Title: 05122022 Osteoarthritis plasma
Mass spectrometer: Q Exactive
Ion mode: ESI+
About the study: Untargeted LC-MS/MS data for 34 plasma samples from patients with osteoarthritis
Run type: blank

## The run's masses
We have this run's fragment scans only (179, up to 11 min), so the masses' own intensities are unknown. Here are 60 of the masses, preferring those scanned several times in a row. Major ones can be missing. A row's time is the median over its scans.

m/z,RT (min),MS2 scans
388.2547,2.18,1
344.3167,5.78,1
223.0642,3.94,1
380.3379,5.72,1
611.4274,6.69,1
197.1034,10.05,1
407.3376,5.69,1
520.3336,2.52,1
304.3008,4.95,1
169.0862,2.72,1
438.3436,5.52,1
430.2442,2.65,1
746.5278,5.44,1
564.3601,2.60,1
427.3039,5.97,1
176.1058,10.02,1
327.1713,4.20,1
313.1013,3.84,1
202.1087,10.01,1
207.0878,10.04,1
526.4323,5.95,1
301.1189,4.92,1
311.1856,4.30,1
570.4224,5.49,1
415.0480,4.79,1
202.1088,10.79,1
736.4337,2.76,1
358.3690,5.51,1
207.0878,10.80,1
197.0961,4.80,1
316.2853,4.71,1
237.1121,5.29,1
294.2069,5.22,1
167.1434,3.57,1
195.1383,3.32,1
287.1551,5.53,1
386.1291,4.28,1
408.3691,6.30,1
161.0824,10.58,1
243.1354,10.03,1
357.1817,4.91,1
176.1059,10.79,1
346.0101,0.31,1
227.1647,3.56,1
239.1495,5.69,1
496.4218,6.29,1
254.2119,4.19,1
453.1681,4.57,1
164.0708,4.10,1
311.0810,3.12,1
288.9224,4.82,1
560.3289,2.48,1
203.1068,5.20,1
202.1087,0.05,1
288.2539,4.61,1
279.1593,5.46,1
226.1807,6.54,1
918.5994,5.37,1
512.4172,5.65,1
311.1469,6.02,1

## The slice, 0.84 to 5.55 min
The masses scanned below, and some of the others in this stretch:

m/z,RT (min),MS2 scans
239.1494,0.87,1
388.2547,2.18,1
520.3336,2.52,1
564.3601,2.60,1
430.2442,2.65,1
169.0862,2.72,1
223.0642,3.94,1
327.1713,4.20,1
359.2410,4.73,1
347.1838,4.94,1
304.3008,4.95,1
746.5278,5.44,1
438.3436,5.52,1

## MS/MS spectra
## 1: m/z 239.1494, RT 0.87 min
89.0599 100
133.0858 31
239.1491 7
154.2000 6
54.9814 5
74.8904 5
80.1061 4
Likely pentaethylene glycol, OCCOCCOCCOCCOCCO (C10H22O6, [M+H]+). (p = 0.72).
Ranked candidates for C10H22O6 [M+H]+: 72% pentaethylene glycol, OCCOCCOCCOCCOCCO | 28% not listed
Assigned peaks: 239.1491 = C10H23O6+ precursor | 133.0858 = C6H13O3+ from *CCOCCOCCO | 89.0599 = C4H9O2+ from *CCOCCO

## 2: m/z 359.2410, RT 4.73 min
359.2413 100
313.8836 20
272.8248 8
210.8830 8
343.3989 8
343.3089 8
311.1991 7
Composition C17H36NaO6+; not identified further. This ion alone may not settle the call.

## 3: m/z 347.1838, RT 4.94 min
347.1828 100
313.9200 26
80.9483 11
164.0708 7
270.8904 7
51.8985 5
Best ion formula, uncertain: C18H28NaO5+. This ion alone may not settle the call.

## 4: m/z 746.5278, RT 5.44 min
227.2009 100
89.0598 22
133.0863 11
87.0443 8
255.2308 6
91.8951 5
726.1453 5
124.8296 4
Tentatively CCCCCCCCCCCC(=O)OCCOCCOCCOCCOCCOCCOCCOCCOCCOCCOCCOCCO or a related isomer (C36H72O14, [M+NH4]+). (p = 0.68). Likely class: Fatty Acyls.
Assigned peaks: 227.2009 = C14H27O2+ | 133.0863 = C6H13O3+ | 89.0598 = C4H9O2+ | 87.0443 = C4H7O2+

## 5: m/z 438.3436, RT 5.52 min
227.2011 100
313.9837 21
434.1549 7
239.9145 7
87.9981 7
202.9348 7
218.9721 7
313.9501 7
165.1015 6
Candidate ion formulas, none certain: C22H48NO7+, score 0.12.

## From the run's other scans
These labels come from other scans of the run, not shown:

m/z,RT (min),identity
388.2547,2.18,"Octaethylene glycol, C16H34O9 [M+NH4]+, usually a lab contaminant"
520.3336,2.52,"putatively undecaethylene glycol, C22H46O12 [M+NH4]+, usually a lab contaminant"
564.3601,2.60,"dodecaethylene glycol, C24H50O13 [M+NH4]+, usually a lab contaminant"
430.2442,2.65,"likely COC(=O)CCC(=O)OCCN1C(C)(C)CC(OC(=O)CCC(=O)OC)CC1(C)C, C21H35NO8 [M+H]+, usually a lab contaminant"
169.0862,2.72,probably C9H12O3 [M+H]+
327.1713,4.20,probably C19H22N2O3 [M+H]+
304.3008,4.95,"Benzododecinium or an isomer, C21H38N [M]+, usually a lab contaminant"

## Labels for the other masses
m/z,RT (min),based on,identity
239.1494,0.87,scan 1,"likely pentaethylene glycol, C10H22O6 [M+H]+, usually a lab contaminant"
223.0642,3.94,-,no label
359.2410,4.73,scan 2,probably C17H36NaO6+
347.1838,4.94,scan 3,tentatively C18H28NaO5+
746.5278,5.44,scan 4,"tentatively CCCCCCCCCCCC(=O)OCCOCCOCCOCCOCCOCCOCCOCCOCCOCCOCCOCCO or an isomer, C36H72O14 [M+NH4]+, usually a lab contaminant"
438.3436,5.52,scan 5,no label